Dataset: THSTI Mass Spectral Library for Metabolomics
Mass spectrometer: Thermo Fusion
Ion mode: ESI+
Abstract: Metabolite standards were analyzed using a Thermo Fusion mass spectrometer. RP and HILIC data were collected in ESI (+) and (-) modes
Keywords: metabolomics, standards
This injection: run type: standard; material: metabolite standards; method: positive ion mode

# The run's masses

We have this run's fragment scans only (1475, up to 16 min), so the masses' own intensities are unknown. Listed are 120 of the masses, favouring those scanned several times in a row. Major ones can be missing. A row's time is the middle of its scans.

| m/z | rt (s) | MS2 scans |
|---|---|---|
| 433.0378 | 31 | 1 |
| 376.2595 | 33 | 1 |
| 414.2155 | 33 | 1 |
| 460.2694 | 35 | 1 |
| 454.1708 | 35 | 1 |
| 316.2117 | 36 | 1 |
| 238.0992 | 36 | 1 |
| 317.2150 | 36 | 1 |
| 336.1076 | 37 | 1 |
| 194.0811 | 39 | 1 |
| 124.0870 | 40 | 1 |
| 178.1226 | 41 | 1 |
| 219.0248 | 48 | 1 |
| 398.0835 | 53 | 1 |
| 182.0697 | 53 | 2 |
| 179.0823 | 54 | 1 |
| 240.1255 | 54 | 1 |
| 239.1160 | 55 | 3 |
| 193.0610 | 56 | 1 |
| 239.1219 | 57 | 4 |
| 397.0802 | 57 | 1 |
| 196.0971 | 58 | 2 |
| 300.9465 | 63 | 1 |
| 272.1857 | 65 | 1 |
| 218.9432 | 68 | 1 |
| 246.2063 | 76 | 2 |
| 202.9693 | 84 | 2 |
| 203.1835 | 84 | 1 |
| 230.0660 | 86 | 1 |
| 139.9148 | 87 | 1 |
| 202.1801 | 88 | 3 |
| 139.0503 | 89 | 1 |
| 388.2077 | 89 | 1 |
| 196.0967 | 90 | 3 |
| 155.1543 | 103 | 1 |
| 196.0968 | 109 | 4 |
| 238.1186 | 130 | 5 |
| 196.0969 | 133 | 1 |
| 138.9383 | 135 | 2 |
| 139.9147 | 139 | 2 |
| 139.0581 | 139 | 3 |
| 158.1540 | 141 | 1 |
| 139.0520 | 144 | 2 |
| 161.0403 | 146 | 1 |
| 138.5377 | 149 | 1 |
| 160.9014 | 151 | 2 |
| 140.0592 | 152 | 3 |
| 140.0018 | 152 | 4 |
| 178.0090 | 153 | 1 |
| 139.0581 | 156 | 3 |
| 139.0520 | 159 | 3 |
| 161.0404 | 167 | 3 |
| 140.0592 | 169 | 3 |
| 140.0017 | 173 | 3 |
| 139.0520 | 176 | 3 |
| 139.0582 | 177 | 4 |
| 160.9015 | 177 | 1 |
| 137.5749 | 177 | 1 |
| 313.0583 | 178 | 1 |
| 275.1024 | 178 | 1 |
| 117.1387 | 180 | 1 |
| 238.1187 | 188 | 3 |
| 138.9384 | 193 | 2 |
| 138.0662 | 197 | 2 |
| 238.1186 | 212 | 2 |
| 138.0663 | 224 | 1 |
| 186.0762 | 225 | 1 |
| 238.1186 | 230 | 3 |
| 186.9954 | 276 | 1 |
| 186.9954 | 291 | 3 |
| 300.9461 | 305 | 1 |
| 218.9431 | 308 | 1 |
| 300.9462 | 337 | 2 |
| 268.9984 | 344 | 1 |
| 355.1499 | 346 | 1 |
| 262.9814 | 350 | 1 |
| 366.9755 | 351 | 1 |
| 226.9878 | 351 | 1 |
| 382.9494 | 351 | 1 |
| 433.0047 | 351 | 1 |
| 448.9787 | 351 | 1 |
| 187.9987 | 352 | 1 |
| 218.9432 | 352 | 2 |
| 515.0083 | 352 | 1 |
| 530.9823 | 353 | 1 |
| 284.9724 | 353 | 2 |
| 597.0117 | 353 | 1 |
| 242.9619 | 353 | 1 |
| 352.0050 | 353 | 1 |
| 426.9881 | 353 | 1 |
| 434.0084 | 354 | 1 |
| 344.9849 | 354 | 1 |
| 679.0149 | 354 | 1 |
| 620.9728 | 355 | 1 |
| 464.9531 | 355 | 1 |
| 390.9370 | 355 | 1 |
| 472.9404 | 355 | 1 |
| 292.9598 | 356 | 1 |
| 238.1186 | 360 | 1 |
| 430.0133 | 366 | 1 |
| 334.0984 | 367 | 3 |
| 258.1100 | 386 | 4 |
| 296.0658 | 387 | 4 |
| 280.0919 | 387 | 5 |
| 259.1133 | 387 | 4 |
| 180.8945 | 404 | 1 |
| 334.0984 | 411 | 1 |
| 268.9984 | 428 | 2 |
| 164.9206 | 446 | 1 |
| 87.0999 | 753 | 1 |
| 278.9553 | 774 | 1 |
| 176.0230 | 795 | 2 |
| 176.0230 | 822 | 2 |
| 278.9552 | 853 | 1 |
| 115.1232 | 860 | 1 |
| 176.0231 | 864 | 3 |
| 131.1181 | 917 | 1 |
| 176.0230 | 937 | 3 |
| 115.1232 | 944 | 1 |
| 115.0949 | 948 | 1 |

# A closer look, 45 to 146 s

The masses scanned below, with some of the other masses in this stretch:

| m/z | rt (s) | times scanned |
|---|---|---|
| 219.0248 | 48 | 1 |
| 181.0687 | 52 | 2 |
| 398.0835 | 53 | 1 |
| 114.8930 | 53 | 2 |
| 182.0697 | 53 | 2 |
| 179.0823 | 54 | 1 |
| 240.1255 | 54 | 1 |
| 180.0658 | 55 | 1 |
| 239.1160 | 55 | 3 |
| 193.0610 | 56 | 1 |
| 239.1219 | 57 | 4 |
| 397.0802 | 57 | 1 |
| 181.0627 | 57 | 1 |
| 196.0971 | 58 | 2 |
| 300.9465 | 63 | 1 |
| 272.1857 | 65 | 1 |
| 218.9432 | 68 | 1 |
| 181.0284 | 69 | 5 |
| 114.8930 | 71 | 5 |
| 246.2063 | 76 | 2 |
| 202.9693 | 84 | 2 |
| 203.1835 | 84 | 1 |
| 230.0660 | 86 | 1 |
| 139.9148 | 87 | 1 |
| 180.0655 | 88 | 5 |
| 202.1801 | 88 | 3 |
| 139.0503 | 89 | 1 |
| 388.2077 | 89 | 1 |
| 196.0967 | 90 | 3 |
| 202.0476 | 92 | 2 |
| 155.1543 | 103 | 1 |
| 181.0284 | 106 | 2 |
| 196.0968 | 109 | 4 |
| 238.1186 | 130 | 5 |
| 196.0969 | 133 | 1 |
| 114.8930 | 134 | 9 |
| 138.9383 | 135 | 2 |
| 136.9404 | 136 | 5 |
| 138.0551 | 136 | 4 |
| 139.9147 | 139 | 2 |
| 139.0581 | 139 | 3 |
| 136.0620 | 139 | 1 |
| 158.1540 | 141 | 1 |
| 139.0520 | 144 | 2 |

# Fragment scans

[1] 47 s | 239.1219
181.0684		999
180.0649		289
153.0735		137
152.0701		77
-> Tentative formulas, best first: C12H19N2OS+ 0.14.

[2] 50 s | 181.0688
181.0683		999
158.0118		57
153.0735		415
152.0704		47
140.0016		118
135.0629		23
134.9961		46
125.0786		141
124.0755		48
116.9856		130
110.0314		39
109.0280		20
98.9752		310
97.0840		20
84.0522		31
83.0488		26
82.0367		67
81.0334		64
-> The ion is C9H10NO3+. What was isolated is the M+1 isotope of that ion.

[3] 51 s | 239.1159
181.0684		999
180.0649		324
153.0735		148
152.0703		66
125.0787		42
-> Tentative composition C13H16N2NaO+. This ion alone may not settle the call. Some main peaks are unassigned, so the spectrum may be mixed.

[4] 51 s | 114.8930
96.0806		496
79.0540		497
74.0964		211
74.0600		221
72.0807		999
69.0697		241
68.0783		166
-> Unknown.

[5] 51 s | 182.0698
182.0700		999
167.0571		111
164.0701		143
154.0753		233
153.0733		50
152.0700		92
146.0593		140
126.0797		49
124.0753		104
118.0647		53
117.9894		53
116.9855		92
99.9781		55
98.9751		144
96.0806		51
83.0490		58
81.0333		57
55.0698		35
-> Neutral losses: CO to 154.0753. Low-mass fragments fit 152.0700 C8H10NO2+, 124.0753 C7H10NO+, 118.0647 C8H8N+.

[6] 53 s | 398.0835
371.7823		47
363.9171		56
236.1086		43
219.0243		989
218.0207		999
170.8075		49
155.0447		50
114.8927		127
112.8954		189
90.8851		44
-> Tentative formulas, best first: C15H16N3O10+ 0.29. Neutral losses: C6H12O6 to 218.0207. Low-mass fragments fit 155.0447 C6H7N2O3+.

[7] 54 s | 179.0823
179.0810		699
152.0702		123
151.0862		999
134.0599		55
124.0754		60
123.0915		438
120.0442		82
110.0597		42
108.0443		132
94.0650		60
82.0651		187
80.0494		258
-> Neutral losses: HCN to 152.0702, CO to 151.0862. Low-mass fragments fit 152.0702 C8H10NO2+, 151.0862 C8H11N2O+, 124.0754 C7H10NO+, 123.0915 C7H11N2+, 108.0443 C6H6NO+, 94.0650 C6H8N+, 82.0651 C5H8N+, 80.0494 C5H6N+.

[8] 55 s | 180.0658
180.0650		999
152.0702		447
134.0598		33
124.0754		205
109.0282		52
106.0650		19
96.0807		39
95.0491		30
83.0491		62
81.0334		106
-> The ion is C9H10NO3+.
Fragment ions:
81.0334 = C5H5O+
83.0491 = C5H7O+
95.0491 = C6H7O+
96.0807 = C6H10N+
106.0650 = C7H8N+
109.0282 = C6H5O2+
124.0754 = C7H10NO+
134.0598 = C8H8NO+
152.0702 = C8H10NO2+
180.0650 = C9H10NO3+ (precursor)

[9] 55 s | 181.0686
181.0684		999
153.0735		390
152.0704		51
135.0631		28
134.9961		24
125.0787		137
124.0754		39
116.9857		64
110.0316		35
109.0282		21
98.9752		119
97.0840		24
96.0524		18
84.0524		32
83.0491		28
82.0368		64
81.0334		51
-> The ion is C9H10NO3+. What was isolated is the M+1 isotope of that ion.

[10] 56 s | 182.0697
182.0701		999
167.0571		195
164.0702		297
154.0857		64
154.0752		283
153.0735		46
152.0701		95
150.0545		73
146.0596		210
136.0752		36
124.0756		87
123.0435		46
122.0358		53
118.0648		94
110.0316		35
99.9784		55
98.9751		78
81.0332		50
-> Neutral losses: CO to 154.0752. Low-mass fragments fit 152.0701 C8H10NO2+, 136.0752 C8H10NO+, 124.0756 C7H10NO+, 123.0435 C7H7O2+, 118.0648 C8H8N+.

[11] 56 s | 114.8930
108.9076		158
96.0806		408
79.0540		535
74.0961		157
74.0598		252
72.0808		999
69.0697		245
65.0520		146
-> Unknown.

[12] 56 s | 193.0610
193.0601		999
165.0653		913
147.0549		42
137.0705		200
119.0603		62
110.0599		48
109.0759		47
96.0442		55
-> The ion is C9H9N2O3+.
Fragment ions:
96.0442 = C5H6NO+
109.0759 = C6H9N2+
110.0599 = C6H8NO+
119.0603 = C7H7N2+
137.0705 = C7H9N2O+
147.0549 = C8H7N2O+
165.0653 = C8H9N2O2+
193.0601 = C9H9N2O3+ (precursor)

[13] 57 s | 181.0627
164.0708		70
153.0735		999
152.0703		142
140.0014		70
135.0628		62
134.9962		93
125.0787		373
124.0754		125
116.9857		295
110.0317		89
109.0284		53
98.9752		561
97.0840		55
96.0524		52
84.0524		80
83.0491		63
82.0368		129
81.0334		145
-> Low-mass fragments fit 109.0284 C6H5O2+, 83.0491 C5H7O+, 81.0334 C5H5O+.

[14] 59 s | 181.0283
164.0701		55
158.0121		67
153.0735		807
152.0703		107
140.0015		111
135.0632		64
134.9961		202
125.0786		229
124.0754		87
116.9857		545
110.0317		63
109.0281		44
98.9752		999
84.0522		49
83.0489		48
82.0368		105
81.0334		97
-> Probably not a sample metabolite as such: calcium adduct ion, CaC6H9N2O2+. A better scan would help confirm this.

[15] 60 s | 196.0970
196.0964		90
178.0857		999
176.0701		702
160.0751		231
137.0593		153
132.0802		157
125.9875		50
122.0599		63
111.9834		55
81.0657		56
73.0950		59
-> C10H14NO3+; most likely C10H13NO3 as [M+H]+. No structure assigned.
Fragment ions:
122.0599 = C7H8NO+
132.0802 = C9H10N+
137.0593 = C8H9O2+
160.0751 = C10H10NO+
178.0857 = C10H12NO2+
196.0964 = C10H14NO3+ (precursor)

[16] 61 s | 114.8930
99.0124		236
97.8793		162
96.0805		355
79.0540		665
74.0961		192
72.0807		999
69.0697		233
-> Unknown.

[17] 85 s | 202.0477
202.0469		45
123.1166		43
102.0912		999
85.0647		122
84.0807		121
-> The ion is C9H9NNaO3+. This ion alone may not settle the call. Some main peaks are unassigned, so the spectrum may be mixed.

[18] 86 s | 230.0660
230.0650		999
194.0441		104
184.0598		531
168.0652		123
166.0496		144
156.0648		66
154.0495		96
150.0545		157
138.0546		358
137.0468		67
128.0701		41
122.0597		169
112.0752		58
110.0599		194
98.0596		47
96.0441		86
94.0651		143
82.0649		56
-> C9H12NO6+; most likely C9H11NO6 as [M+H]+. No structure assigned.
Fragment ions:
82.0649 = C5H8N+
94.0651 = C6H8N+
96.0441 = C5H6NO+
98.0596 = C5H8NO+
110.0599 = C6H8NO+
112.0752 = C6H10NO+
122.0597 = C7H8NO+
128.0701 = C6H10NO2+
137.0468 = C7H7NO2+•
138.0546 = C7H8NO2+
150.0545 = C8H8NO2+
154.0495 = C7H8NO3+
156.0648 = C7H10NO3+
166.0496 = C8H8NO3+
168.0652 = C8H10NO3+
184.0598 = C8H10NO4+
194.0441 = C9H8NO4+
230.0650 = C9H12NO6+ (precursor)

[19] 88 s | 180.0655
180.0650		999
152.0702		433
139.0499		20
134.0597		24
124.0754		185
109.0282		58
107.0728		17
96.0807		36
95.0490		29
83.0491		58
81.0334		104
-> The ion is C9H10NO3+.
Fragment ions:
81.0334 = C5H5O+
83.0491 = C5H7O+
95.0490 = C6H7O+
96.0807 = C6H10N+
109.0282 = C6H5O2+
124.0754 = C7H10NO+
134.0597 = C8H8NO+
152.0702 = C8H10NO2+
180.0650 = C9H10NO3+ (precursor)

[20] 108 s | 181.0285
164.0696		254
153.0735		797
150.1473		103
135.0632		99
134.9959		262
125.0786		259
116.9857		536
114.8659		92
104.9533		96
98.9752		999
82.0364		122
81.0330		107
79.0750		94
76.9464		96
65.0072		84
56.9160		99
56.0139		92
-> Probably not a sample metabolite as such: calcium adduct ion, CaC6H9N2O2+. A better scan would help confirm this.

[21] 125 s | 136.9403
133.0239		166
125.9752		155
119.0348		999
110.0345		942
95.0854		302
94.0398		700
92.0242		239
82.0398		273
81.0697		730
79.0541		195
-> Unknown.

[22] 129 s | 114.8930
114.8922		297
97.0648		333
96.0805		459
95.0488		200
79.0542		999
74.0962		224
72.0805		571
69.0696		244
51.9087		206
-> Not annotated.

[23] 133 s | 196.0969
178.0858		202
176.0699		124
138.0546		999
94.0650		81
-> C10H14NO3+; most likely C10H13NO3 as [M+H]+. No structure assigned.
Structure candidates for C10H13NO3 [M+H]+, most likely first:
3-hydroxypropyl 3-aminobenzoate, Nc1cccc(C(=O)OCCCO)c1 (0.27)
3-hydroxypropyl 6-methylpyridine-3-carboxylate, Cc1ccc(C(=O)OCCCO)cn1 (0.06)
something else (0.67)
Fragment ions:
94.0650 = C6H8N+
138.0546 = C7H8NO2+
178.0858 = C10H12NO2+

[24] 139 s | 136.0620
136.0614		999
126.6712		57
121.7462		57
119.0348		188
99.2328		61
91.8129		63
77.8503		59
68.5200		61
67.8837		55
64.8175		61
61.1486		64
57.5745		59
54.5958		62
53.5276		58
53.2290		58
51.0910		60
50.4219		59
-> The ion is C5H6N5+. A better scan would help confirm this.

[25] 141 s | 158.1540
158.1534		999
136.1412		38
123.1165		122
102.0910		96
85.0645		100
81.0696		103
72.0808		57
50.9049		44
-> C9H20NO+; most likely C9H19NO as [M+H]+. No structure assigned.
Structure candidates for C9H19NO [M+H]+, most likely first:
2,2,6,6-Tetramethyl-4-piperidinol, CC1(C)CC(O)CC(C)(C)N1 (0.46)
3-amino-3,5,5-trimethylcyclohexan-1-ol, CC1(C)CC(O)CC(C)(N)C1 (0.10)
something else (0.44)
Fragment ions:
72.0808 = C4H10N+
81.0696 = C6H9+
85.0645 = C5H9O+
102.0910 = C5H12NO+
123.1165 = C9H15+
158.1534 = C9H20NO+ (precursor)

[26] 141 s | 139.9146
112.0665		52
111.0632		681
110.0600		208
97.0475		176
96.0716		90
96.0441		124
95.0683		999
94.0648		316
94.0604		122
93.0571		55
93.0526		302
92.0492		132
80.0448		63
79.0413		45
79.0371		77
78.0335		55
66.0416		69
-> Not annotated.

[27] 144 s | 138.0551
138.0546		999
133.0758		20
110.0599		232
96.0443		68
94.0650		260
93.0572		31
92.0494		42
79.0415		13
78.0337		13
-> The ion is C7H8NO2+. Likely class: Pyridines and derivatives.
Fragment ions:
78.0337 = C5H4N+
92.0494 = C6H6N+
93.0572 = C6H7N+•
94.0650 = C6H8N+
96.0443 = C5H6NO+
110.0599 = C6H8NO+
138.0546 = C7H8NO2+ (precursor)

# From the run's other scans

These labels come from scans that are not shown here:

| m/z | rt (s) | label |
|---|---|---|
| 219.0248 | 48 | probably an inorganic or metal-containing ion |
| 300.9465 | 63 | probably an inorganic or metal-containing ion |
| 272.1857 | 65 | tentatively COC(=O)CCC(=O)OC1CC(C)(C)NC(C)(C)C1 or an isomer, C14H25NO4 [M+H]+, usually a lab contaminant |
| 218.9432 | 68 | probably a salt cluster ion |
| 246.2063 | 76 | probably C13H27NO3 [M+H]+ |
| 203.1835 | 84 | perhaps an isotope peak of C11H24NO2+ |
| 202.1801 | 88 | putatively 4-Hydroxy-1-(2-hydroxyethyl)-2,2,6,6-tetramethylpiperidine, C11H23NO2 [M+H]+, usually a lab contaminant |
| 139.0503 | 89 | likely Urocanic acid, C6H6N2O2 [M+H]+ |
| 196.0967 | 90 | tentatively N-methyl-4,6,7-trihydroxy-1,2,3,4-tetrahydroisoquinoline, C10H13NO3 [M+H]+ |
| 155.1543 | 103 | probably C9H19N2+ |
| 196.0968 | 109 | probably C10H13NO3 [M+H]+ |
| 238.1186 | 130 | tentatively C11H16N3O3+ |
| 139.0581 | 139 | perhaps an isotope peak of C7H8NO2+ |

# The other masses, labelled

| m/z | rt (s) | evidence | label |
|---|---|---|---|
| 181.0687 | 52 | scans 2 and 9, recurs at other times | perhaps an isotope peak of C9H10NO3+ (perhaps background, or a peak's tail) |
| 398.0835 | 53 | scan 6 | unassigned |
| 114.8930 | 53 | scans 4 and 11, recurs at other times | unassigned (perhaps background, or a peak's tail) |
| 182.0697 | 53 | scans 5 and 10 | unassigned |
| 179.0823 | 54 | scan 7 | unassigned |
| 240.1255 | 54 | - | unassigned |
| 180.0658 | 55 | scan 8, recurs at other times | C9H10NO3+ (perhaps background, or a peak's tail) |
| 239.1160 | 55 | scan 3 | tentatively C13H16N2NaO+ (the spectrum may be mixed) |
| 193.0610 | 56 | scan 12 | C9H9N2O3+ |
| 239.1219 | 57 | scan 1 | unassigned |
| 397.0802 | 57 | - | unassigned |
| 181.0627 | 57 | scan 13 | unassigned |
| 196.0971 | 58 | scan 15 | probably C10H13NO3 [M+H]+ |
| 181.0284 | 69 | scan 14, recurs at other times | probably a calcium adduct ion (perhaps background, or a peak's tail) |
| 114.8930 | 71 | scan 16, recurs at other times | unassigned (perhaps background, or a peak's tail) |
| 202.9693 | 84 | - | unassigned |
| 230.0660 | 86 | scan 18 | probably C9H11NO6 [M+H]+ |
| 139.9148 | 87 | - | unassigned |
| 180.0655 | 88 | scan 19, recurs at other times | C9H10NO3+ (perhaps background, or a peak's tail) |
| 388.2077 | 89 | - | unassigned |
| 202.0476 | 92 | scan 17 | probably C9H9NNaO3+ (the spectrum may be mixed) |
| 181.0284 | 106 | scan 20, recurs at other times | probably a calcium adduct ion (perhaps background, or a peak's tail) |
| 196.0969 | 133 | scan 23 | probably C10H13NO3 [M+H]+ |
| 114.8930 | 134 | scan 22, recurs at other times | unassigned (perhaps background, or a peak's tail) |
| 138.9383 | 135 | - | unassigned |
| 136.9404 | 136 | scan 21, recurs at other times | unassigned (perhaps background, or a peak's tail) |
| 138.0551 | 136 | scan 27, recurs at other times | C7H8NO2+ (perhaps background, or a peak's tail) |
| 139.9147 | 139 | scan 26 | unassigned |
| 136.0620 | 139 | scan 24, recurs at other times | probably C5H6N5+ (perhaps background, or a peak's tail) |
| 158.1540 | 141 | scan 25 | probably C9H19NO [M+H]+ |
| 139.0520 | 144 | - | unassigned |